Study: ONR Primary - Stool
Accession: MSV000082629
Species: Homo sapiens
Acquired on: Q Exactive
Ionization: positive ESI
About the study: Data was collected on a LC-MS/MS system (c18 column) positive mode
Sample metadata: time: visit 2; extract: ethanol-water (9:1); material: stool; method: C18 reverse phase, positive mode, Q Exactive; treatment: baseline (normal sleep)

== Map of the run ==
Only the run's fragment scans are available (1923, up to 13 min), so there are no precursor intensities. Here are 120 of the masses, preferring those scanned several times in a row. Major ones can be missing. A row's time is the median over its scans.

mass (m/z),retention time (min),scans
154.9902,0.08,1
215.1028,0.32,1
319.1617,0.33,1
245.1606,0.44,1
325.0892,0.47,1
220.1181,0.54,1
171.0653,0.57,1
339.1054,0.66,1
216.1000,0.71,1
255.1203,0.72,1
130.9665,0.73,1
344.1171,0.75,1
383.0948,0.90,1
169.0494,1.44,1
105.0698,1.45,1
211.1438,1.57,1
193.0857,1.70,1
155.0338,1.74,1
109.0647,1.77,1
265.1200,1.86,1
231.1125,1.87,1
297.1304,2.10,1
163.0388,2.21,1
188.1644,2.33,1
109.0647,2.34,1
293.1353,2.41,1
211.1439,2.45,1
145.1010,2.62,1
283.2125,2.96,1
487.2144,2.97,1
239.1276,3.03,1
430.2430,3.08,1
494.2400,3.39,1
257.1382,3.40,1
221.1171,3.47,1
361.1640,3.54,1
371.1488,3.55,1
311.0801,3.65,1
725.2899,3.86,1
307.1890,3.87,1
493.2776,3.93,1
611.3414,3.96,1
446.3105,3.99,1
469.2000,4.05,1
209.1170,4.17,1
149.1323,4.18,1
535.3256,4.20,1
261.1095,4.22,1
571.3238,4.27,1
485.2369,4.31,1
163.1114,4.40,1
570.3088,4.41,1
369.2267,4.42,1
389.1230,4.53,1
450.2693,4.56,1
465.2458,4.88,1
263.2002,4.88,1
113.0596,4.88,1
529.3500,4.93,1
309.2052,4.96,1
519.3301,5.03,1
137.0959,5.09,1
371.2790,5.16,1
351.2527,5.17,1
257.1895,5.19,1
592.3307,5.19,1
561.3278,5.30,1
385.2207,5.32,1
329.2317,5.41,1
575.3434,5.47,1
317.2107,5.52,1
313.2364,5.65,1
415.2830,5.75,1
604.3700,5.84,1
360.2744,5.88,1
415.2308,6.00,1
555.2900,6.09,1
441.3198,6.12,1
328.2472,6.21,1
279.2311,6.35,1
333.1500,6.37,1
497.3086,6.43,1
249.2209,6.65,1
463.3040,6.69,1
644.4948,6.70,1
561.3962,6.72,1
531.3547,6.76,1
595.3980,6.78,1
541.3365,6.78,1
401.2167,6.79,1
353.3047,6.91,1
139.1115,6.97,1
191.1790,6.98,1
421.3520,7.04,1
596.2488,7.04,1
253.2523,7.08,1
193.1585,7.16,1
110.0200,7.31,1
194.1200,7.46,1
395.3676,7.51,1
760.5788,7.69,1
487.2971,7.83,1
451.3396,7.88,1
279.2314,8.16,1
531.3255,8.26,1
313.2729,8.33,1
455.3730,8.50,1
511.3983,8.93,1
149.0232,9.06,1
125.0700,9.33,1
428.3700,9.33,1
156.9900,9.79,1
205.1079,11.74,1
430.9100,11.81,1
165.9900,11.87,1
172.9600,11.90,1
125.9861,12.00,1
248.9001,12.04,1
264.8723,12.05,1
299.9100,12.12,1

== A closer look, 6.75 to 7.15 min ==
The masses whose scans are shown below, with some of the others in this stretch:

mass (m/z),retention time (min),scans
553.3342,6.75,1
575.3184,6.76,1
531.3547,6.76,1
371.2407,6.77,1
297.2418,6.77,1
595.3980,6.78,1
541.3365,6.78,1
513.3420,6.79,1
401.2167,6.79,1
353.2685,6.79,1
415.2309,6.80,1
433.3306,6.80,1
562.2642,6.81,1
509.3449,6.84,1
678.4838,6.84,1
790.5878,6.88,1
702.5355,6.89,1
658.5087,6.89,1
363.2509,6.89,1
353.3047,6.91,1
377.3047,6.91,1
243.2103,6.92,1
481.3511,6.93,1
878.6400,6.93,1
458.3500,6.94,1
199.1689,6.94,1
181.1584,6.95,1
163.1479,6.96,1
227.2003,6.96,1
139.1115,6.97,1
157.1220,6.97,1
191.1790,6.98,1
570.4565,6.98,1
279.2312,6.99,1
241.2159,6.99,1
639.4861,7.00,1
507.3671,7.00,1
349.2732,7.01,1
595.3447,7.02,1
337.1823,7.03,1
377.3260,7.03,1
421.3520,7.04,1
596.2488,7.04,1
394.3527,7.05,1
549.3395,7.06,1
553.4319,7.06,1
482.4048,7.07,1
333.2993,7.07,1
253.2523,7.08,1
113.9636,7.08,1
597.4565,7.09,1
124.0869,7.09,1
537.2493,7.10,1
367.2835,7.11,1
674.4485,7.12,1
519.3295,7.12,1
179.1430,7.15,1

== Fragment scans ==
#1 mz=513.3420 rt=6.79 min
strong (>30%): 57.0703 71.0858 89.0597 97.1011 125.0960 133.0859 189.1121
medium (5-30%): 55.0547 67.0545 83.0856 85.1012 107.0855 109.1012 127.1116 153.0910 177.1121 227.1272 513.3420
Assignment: Composition C28H49O8+; not identified further. Another ion of the same compound would help confirm this. Confidence 0.94.
Assigned peaks: 513.3420 = C28H49O8+ (precursor); 227.1272 = C12H19O4+; 189.1121 = C9H17O4+; 153.0910 = C9H13O2+; 127.1116 = C8H15O+; 125.0960 = C8H13O+; 109.1012 = C8H13+; 107.0855 = C8H11+; 97.1011 = C7H13+; 85.1012 = C6H13+; 83.0856 = C6H11+; 71.0858 = C5H11+; 67.0545 = C5H7+; 57.0703 = C4H9+; 55.0547 = C4H7+

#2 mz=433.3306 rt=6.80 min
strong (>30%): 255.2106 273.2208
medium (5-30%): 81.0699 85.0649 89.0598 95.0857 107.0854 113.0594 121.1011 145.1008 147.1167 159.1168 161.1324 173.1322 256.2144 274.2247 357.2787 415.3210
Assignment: Level 3: related to the [M+H]+ ion of Tigogenin, CC1CCC2(OC1)OC1CC3C4CCC5CC(O)CCC5(C)C4CCC3(C)C1C2C, with +O (+15.9949 Da). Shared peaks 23, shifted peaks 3. Formula C27H44O4, [M+H]+. Probably an extra oxygen (hydroxylated or oxidized form); the site is not known. The link is tentative.
Assigned peaks: 273.2208 = C19H29O+; 255.2106 = C19H27+; 173.1322 = C13H17+; 161.1324 = C12H17+; 159.1168 = C12H15+; 147.1167 = C11H15+; 145.1008 = C11H13+; 107.0854 = C8H11+; 95.0857 = C7H11+; 85.0649 = C5H9O+; 81.0699 = C6H9+

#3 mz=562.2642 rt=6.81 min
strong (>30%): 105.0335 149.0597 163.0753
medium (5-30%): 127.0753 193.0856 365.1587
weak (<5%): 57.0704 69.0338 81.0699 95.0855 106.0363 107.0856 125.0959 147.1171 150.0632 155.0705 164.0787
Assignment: Ion C29H40NO10+, likely [M+NH4]+ of C29H36O10; structure open. Confidence 0.90. Class: Benzene and substituted derivatives.
Assigned peaks: 365.1587 = C19H25O7+; 193.0856 = C11H13O3+; 163.0753 = C10H11O2+; 149.0597 = C9H9O2+; 127.0753 = C7H11O2+; 105.0335 = C7H5O+

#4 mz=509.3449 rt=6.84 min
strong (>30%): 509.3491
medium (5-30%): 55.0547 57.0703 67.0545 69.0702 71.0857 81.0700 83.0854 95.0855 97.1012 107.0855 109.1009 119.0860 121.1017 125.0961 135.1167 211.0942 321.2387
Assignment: Fragments with one fitting formula: 135.1167 C10H15+, 125.0961 C8H13O+, 119.0860 C9H11+, 109.1009 C8H13+, 107.0855 C8H11+, 97.1012 C7H13+, 95.0855 C7H11+, 83.0854 C6H11+, 81.0700 C6H9+, 71.0857 C5H11+, 69.0702 C5H9+, 67.0545 C5H7+, 57.0703 C4H9+, 55.0547 C4H7+.

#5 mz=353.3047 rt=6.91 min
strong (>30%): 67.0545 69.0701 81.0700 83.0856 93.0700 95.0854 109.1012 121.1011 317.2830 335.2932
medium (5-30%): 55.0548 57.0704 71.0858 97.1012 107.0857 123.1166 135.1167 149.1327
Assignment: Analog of FA 18:2;O; mass difference +56.0626, +C4H8. 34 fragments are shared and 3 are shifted. So [M+H]+ of C22H40O3. Most simply C4H8 more (longer chain), position undetermined. Treat the relationship as a lead only.
Assigned peaks: 335.2932 = C22H39O2+ loss of H2O; 317.2830 = C22H37O+ loss of 2 H2O; 149.1327 = C11H17+; 135.1167 = C10H15+; 123.1166 = C9H15+; 109.1012 = C8H13+; 107.0857 = C8H11+; 97.1012 = C7H13+; 95.0854 = C7H11+; 93.0700 = C7H9+; 83.0856 = C6H11+; 81.0700 = C6H9+; 71.0858 = C5H11+; 69.0701 = C5H9+; 67.0545 = C5H7+; 57.0704 = C4H9+; 55.0548 = C4H7+

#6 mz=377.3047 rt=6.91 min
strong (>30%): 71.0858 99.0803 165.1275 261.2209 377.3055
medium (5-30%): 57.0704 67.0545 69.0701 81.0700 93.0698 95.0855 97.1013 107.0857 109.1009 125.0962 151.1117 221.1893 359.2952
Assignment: Composition C24H41O3+; not identified further. Confidence 0.96.
Assigned peaks: 377.3055 = C24H41O3+ (precursor); 359.2952 = C24H39O2+ loss of H2O; 261.2209 = C18H29O+; 221.1893 = C15H25O+; 165.1275 = C11H17O+; 151.1117 = C10H15O+; 125.0962 = C8H13O+; 109.1009 = C8H13+; 107.0857 = C8H11+; 99.0803 = C6H11O+; 97.1013 = C7H13+; 95.0855 = C7H11+; 93.0698 = C7H9+; 81.0700 = C6H9+; 71.0858 = C5H11+; 69.0701 = C5H9+; 67.0545 = C5H7+; 57.0704 = C4H9+

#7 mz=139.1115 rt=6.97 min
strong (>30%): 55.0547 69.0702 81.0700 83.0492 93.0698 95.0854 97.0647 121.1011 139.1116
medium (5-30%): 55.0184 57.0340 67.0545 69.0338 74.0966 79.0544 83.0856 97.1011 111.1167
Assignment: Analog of Perillaldehyde (C=C(C)C1CC=C(C=O)CC1); mass difference -12.0000, -C. (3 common, 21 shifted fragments) That gives C9H14O ([M+H]+). The link is tentative.
Assigned peaks: 139.1116 = C9H15O+ (precursor); 111.1167 = C8H15+ loss of CO; 97.1011 = C7H13+ loss of C2H2O; 97.0647 = C6H9O+ loss of C3H6; 95.0854 = C7H11+ loss of C2H4O; 93.0698 = C7H9+ loss of C2H6O; 83.0856 = C6H11+ loss of C3H4O; 83.0492 = C5H7O+ loss of C4H8; 81.0700 = C6H9+ loss of C3H6O; 79.0544 = C6H7+ loss of C3H8O; 69.0702 = C5H9+ loss of C4H6O; 69.0338 = C4H5O+ loss of C5H10; 67.0545 = C5H7+ loss of C4H8O; 57.0340 = C3H5O+ loss of C6H10; 55.0547 = C4H7+ loss of C5H8O; 55.0184 = C3H3O+ loss of C6H12

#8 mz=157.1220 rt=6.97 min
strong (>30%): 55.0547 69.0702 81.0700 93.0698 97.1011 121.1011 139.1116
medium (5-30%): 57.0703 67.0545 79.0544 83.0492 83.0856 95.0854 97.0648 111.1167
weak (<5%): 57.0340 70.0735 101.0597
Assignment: Tentatively Delta-nonalactone, CCCCC1CCCC(=O)O1 or a related isomer (C9H16O2, [M+H]+). Confidence 0.50. Class: Lactones.
Assigned peaks: 139.1116 = C9H15O+ loss of H2O; 111.1167 = C8H15+ loss of CH2O2; 97.1011 = C7H13+ loss of C2H4O2; 97.0648 = C6H9O+ loss of C3H8O; 95.0854 = C7H11+ loss of C2H6O2; 93.0698 = C7H9+; 83.0856 = C6H11+ loss of C3H6O2; 83.0492 = C5H7O+ loss of C4H10O; 81.0700 = C6H9+ loss of C3H8O2; 79.0544 = C6H7+; 69.0702 = C5H9+ loss of C4H8O2; 67.0545 = C5H7+ loss of C4H10O2; 57.0703 = C4H9+; 55.0547 = C4H7+
Ranked candidates for C9H16O2 [M+H]+: 0.24 Delta-nonalactone, CCCCC1CCCC(=O)O1; 0.14 -Nonanolactone, CCCCCC1CCC(=O)O1; 0.05 3-Methyl-4-octanolide, CCCCC1OC(=O)CC1C; 0.03 4-Hydroxynonenal, CCCCCC(O)C=CC=O; 0.54 other

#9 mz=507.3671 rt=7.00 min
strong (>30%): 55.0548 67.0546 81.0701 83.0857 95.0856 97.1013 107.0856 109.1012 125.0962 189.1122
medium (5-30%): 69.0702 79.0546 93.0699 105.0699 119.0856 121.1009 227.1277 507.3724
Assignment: Composition C30H51O6+; not identified further. Confidence 0.98.
Assigned peaks: 507.3724 = C30H51O6+ (precursor); 227.1277 = C12H19O4+; 189.1122 = C9H17O4+; 125.0962 = C8H13O+; 119.0856 = C9H11+; 109.1012 = C8H13+; 107.0856 = C8H11+; 105.0699 = C8H9+; 97.1013 = C7H13+; 95.0856 = C7H11+; 93.0699 = C7H9+; 83.0857 = C6H11+; 81.0701 = C6H9+; 79.0546 = C6H7+; 69.0702 = C5H9+; 67.0546 = C5H7+; 55.0548 = C4H7+

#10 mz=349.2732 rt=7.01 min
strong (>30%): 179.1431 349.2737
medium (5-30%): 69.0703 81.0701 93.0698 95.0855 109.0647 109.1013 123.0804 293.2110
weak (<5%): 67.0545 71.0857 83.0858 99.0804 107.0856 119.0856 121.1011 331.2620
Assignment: Composition C22H37O3+; not identified further. Confidence 0.97.
Assigned peaks: 349.2737 = C22H37O3+ (precursor); 331.2620 = C22H35O2+ loss of H2O; 293.2110 = C18H29O3+ loss of C4H8; 179.1431 = C12H19O+; 123.0804 = C8H11O+; 119.0856 = C9H11+; 109.1013 = C8H13+; 109.0647 = C7H9O+; 107.0856 = C8H11+; 99.0804 = C6H11O+; 95.0855 = C7H11+; 93.0698 = C7H9+; 83.0858 = C6H11+; 81.0701 = C6H9+; 71.0857 = C5H11+; 69.0703 = C5H9+; 67.0545 = C5H7+
Ranked candidates for C22H36O3 [M+H]+: 0.42 12,15-Epoxy-13,14-dimethyleicosa-10,12,14-trienoic acid, CCCCCc1oc(C=CCCCCCCCCC(=O)O)c(C)c1C; 0.58 other

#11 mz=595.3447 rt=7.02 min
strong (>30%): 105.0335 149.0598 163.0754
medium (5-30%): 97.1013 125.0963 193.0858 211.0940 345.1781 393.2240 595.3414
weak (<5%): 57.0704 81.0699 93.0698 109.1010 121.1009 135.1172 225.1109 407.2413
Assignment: Fragments with one fitting formula: 125.0963 C8H13O+, 97.1013 C7H13+. Formula candidates: C30H52NaO10+, score 0.26.

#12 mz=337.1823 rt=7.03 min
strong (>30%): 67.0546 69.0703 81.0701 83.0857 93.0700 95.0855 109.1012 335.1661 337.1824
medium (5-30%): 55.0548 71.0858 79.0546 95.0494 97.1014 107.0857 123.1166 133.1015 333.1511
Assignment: Fragments with one fitting formula: 133.1015 C10H13+, 123.1166 C9H15+, 109.1012 C8H13+, 107.0857 C8H11+, 97.1014 C7H13+, 95.0855 C7H11+, 95.0494 C6H7O+, 93.0700 C7H9+, 83.0857 C6H11+, 81.0701 C6H9+, 79.0546 C6H7+, 71.0858 C5H11+, 69.0703 C5H9+, 67.0546 C5H7+, 55.0548 C4H7+.

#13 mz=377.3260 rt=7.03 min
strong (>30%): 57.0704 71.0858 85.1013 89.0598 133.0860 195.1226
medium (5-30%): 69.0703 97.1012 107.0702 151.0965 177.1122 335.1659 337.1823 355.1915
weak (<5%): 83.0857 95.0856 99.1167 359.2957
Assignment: Tentatively 2-[2-[2-(2-tridecoxyethoxy)ethoxy]ethoxy]ethanol, CCCCCCCCCCCCCOCCOCCOCCOCCO or a related isomer (C21H44O5, [M+H]+). Confidence 0.57. Class: Organooxygen compounds.
Assigned peaks: 195.1226 = C8H19O5+; 151.0965 = C6H15O4+; 107.0702 = C4H11O3+; 99.1167 = C7H15+; 97.1012 = C7H13+; 85.1013 = C6H13+; 83.0857 = C6H11+; 71.0858 = C5H11+; 69.0703 = C5H9+; 57.0704 = C4H9+

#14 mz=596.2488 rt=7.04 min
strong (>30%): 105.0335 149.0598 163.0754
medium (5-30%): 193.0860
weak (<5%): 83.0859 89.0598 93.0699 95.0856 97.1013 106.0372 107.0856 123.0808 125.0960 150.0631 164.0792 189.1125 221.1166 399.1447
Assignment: Ion C32H38NO10+, likely [M+NH4]+ of C32H34O10; structure open. Confidence 0.90.
Assigned peaks: 193.0860 = C11H13O3+; 163.0754 = C10H11O2+; 149.0598 = C9H9O2+; 105.0335 = C7H5O+

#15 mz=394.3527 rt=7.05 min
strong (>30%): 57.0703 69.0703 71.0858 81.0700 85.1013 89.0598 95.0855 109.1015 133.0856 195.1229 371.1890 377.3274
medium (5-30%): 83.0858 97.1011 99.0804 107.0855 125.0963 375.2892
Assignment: Comes out with scan 13, and together they fit one molecule, C21H44O5, as [M+H]+ there and [M+NH4]+ here. The ion is then C21H48NO5+.
Assigned peaks: 377.3274 = C21H45O5+ loss of NH3; 195.1229 = C8H19O5+; 125.0963 = C8H13O+; 109.1015 = C8H13+; 107.0855 = C8H11+; 99.0804 = C6H11O+; 97.1011 = C7H13+; 95.0855 = C7H11+; 85.1013 = C6H13+; 83.0858 = C6H11+; 81.0700 = C6H9+; 71.0858 = C5H11+; 69.0703 = C5H9+; 57.0703 = C4H9+
Ranked candidates for C21H44O5 [M+NH4]+: 0.28 2-[2-[2-(2-tridecoxyethoxy)ethoxy]ethoxy]ethanol, CCCCCCCCCCCCCOCCOCCOCCOCCO; 0.04 2-[2-[2-[2-(11-methyldodecoxy)ethoxy]ethoxy]ethoxy]ethanol, CC(C)CCCCCCCCCCOCCOCCOCCOCCO; 0.68 other

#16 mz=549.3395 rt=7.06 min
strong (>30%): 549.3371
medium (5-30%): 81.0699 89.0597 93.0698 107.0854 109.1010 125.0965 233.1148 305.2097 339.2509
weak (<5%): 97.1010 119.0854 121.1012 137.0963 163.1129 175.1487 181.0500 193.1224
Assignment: Fragments with one fitting formula: 137.0963 C9H13O+, 125.0965 C8H13O+, 119.0854 C9H11+, 109.1010 C8H13+, 107.0854 C8H11+, 97.1010 C7H13+, 93.0698 C7H9+, 89.0597 C4H9O2+, 81.0699 C6H9+. Formula candidates: C29H50NaO8+, score 0.12.

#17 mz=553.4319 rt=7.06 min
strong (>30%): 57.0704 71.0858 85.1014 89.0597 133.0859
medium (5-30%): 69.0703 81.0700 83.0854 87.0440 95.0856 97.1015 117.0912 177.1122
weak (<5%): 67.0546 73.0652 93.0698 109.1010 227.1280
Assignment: Ion C29H61O9+, likely [M+H]+ of C29H60O9; structure open. Confidence 0.97. Class: Organooxygen compounds.
Assigned peaks: 227.1280 = C12H19O4+; 177.1122 = C8H17O4+; 133.0859 = C6H13O3+; 117.0912 = C6H13O2+; 109.1010 = C8H13+; 97.1015 = C7H13+; 95.0856 = C7H11+; 93.0698 = C7H9+; 89.0597 = C4H9O2+; 87.0440 = C4H7O2+; 85.1014 = C6H13+; 83.0854 = C6H11+; 81.0700 = C6H9+; 71.0858 = C5H11+; 69.0703 = C5H9+; 67.0546 = C5H7+; 57.0704 = C4H9+
Ranked candidates for C29H60O9 [M+H]+: 0.27 CCCCCCCCCCCCCOCCOCCOCCOCCOCCOCCOCCOCCO; 0.03 CCCCCCC(C)CCCCCOCCOCCOCCOCCOCCOCCOCCOCCO (in silico); 0.70 other

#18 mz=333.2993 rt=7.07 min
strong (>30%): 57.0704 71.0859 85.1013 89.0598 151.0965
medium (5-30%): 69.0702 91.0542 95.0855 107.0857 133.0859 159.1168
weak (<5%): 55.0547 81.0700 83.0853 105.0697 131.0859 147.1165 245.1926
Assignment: Tentatively 2-[2-(2-tridecoxyethoxy)ethoxy]ethanol, CCCCCCCCCCCCCOCCOCCOCCO or a related isomer (C19H40O4, [M+H]+). Confidence 0.63. Class: Organooxygen compounds.
Assigned peaks: 151.0965 = C6H15O4+; 107.0857 = C8H11+; 95.0855 = C7H11+; 91.0542 = C7H7+; 85.1013 = C6H13+; 81.0700 = C6H9+; 71.0859 = C5H11+; 69.0702 = C5H9+; 57.0704 = C4H9+

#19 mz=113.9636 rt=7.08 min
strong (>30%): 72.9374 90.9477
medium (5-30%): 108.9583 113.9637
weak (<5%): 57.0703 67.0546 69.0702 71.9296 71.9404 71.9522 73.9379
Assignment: Probably not a sample metabolite as such: iron adduct ion, FeC2H4NO+. Confidence 0.97.

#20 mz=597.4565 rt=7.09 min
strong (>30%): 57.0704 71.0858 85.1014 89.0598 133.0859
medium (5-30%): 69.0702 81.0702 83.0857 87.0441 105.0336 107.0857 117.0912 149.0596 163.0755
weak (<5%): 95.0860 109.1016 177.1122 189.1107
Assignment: Composition C31H65O10+; not identified further. Confidence 0.99. Class: Organooxygen compounds.
Assigned peaks: 177.1122 = C8H17O4+; 163.0755 = C10H11O2+; 149.0596 = C9H9O2+; 133.0859 = C6H13O3+; 117.0912 = C6H13O2+; 109.1016 = C8H13+; 107.0857 = C8H11+; 105.0336 = C7H5O+; 95.0860 = C7H11+; 89.0598 = C4H9O2+; 87.0441 = C4H7O2+; 85.1014 = C6H13+; 83.0857 = C6H11+; 81.0702 = C6H9+; 71.0858 = C5H11+; 69.0702 = C5H9+; 57.0704 = C4H9+

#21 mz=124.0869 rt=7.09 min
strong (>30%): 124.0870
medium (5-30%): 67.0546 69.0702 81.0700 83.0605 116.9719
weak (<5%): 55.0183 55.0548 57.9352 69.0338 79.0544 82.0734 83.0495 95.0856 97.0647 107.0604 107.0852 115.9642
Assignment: Composition C6H10N3+; not identified further.

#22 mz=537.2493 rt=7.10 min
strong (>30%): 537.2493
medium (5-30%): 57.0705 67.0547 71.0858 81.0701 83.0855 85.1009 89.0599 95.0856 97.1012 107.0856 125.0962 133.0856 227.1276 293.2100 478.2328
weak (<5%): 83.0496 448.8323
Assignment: Fragments with one fitting formula: 133.0856 C6H13O3+, 125.0962 C8H13O+, 107.0856 C8H11+, 97.1012 C7H13+, 95.0856 C7H11+, 89.0599 C4H9O2+, 85.1009 C6H13+, 83.0855 C6H11+, 83.0496 C5H7O+, 81.0701 C6H9+, 71.0858 C5H11+, 67.0547 C5H7+. Formula candidates: C31H37O8+, score 0.11.

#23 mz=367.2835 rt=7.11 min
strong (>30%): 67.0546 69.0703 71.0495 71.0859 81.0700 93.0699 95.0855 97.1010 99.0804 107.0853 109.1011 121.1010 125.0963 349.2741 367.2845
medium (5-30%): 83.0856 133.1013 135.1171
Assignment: Ion formula probably C22H39O4+.
Assigned peaks: 367.2845 = C22H39O4+ (precursor); 349.2741 = C22H37O3+ loss of H2O; 135.1171 = C10H15+; 133.1013 = C10H13+; 125.0963 = C8H13O+; 109.1011 = C8H13+; 107.0853 = C8H11+; 99.0804 = C6H11O+; 97.1010 = C7H13+; 95.0855 = C7H11+; 93.0699 = C7H9+; 83.0856 = C6H11+; 81.0700 = C6H9+; 71.0859 = C5H11+; 71.0495 = C4H7O+; 69.0703 = C5H9+; 67.0546 = C5H7+

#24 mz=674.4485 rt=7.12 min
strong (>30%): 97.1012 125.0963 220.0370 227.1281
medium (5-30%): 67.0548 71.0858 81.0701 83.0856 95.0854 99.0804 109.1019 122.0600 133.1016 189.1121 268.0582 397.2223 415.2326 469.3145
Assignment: Fragments with one fitting formula: 133.1016 C10H13+, 125.0963 C8H13O+, 122.0600 C7H8NO+, 99.0804 C6H11O+, 97.1012 C7H13+, 95.0854 C7H11+, 83.0856 C6H11+, 81.0701 C6H9+, 71.0858 C5H11+, 67.0548 C5H7+.

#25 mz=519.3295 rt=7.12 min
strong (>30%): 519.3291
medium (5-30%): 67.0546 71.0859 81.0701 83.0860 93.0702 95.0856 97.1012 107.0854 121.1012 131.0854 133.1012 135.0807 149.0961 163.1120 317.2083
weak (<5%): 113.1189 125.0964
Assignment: Fragments with one fitting formula: 163.1120 C11H15O+, 149.0961 C10H13O+, 135.0807 C9H11O+, 133.1012 C10H13+, 131.0854 C10H11+, 125.0964 C8H13O+, 107.0854 C8H11+, 97.1012 C7H13+, 95.0856 C7H11+, 93.0702 C7H9+, 83.0860 C6H11+, 81.0701 C6H9+, 71.0859 C5H11+, 67.0546 C5H7+. Formula candidates: C28H48NaO7+, score 0.09.

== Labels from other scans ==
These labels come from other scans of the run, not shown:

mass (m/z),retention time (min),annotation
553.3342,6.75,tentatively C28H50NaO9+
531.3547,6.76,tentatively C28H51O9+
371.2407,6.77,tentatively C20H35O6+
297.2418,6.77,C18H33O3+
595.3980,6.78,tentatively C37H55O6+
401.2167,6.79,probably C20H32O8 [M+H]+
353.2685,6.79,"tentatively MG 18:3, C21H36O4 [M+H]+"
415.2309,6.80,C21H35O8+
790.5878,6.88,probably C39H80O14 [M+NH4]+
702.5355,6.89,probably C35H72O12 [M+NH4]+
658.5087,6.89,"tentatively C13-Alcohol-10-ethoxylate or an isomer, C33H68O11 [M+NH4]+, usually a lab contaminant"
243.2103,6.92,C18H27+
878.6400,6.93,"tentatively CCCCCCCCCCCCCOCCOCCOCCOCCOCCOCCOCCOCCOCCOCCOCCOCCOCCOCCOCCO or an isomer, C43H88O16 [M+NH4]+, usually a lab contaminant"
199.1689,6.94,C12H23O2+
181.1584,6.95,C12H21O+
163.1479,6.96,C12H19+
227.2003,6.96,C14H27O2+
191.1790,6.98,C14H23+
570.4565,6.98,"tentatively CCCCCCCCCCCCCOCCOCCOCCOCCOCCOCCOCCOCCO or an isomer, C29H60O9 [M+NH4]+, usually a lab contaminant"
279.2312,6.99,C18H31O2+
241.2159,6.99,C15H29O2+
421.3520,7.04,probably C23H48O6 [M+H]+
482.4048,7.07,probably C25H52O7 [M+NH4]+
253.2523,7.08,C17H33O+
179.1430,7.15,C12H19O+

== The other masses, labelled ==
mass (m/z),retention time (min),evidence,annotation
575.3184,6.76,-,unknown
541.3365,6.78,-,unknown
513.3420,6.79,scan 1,probably C28H49O8+
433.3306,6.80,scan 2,probably C27H44O4 [M+H]+
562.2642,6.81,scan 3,probably C29H36O10 [M+NH4]+
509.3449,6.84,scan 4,unknown
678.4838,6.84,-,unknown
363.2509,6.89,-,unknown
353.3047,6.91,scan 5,probably C22H40O3 [M+H]+
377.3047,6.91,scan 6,C24H41O3+
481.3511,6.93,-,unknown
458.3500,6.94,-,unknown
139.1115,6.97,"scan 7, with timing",probably [M+H-H2O]+ of the molecule that gives 157.1220 (tentatively Delta-nonalactone or an isomer)
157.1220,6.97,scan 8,"tentatively Delta-nonalactone or an isomer, C9H16O2 [M+H]+"
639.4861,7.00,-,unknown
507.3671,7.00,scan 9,C30H51O6+
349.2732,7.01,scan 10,C22H37O3+
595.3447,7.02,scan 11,unknown
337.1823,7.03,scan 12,unknown
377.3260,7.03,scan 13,"tentatively 2-[2-[2-(2-tridecoxyethoxy)ethoxy]ethoxy]ethanol or an isomer, C21H44O5 [M+H]+, usually a lab contaminant"
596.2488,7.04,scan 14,probably C32H34O10 [M+NH4]+
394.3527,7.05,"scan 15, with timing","probably [M+NH4]+ of the molecule that gives 377.3260 (C21H44O5), usually a lab contaminant"
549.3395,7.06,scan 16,unknown
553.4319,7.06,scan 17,probably C29H60O9 [M+H]+
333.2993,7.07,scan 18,"tentatively 2-[2-(2-tridecoxyethoxy)ethoxy]ethanol or an isomer, C19H40O4 [M+H]+, usually a lab contaminant"
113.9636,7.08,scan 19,probably an iron adduct ion
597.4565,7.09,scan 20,C31H65O10+
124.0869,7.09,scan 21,probably C6H10N3+
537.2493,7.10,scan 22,unknown
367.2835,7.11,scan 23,tentatively C22H39O4+
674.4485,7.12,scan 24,unknown
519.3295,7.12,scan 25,unknown

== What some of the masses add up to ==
- At 6.97 min, 2 masses probably come from one molecule, tentatively Delta-nonalactone or an isomer (C9H16O2): 157.1220 [M+H]+ and 139.1115 [M+H-H2O]+.
- At 7.03 min, 2 masses probably come from one molecule, tentatively 2-[2-[2-(2-tridecoxyethoxy)ethoxy]ethoxy]ethanol or an isomer (C21H44O5), usually a lab contaminant: 377.3260 [M+H]+ and 394.3527 [M+NH4]+.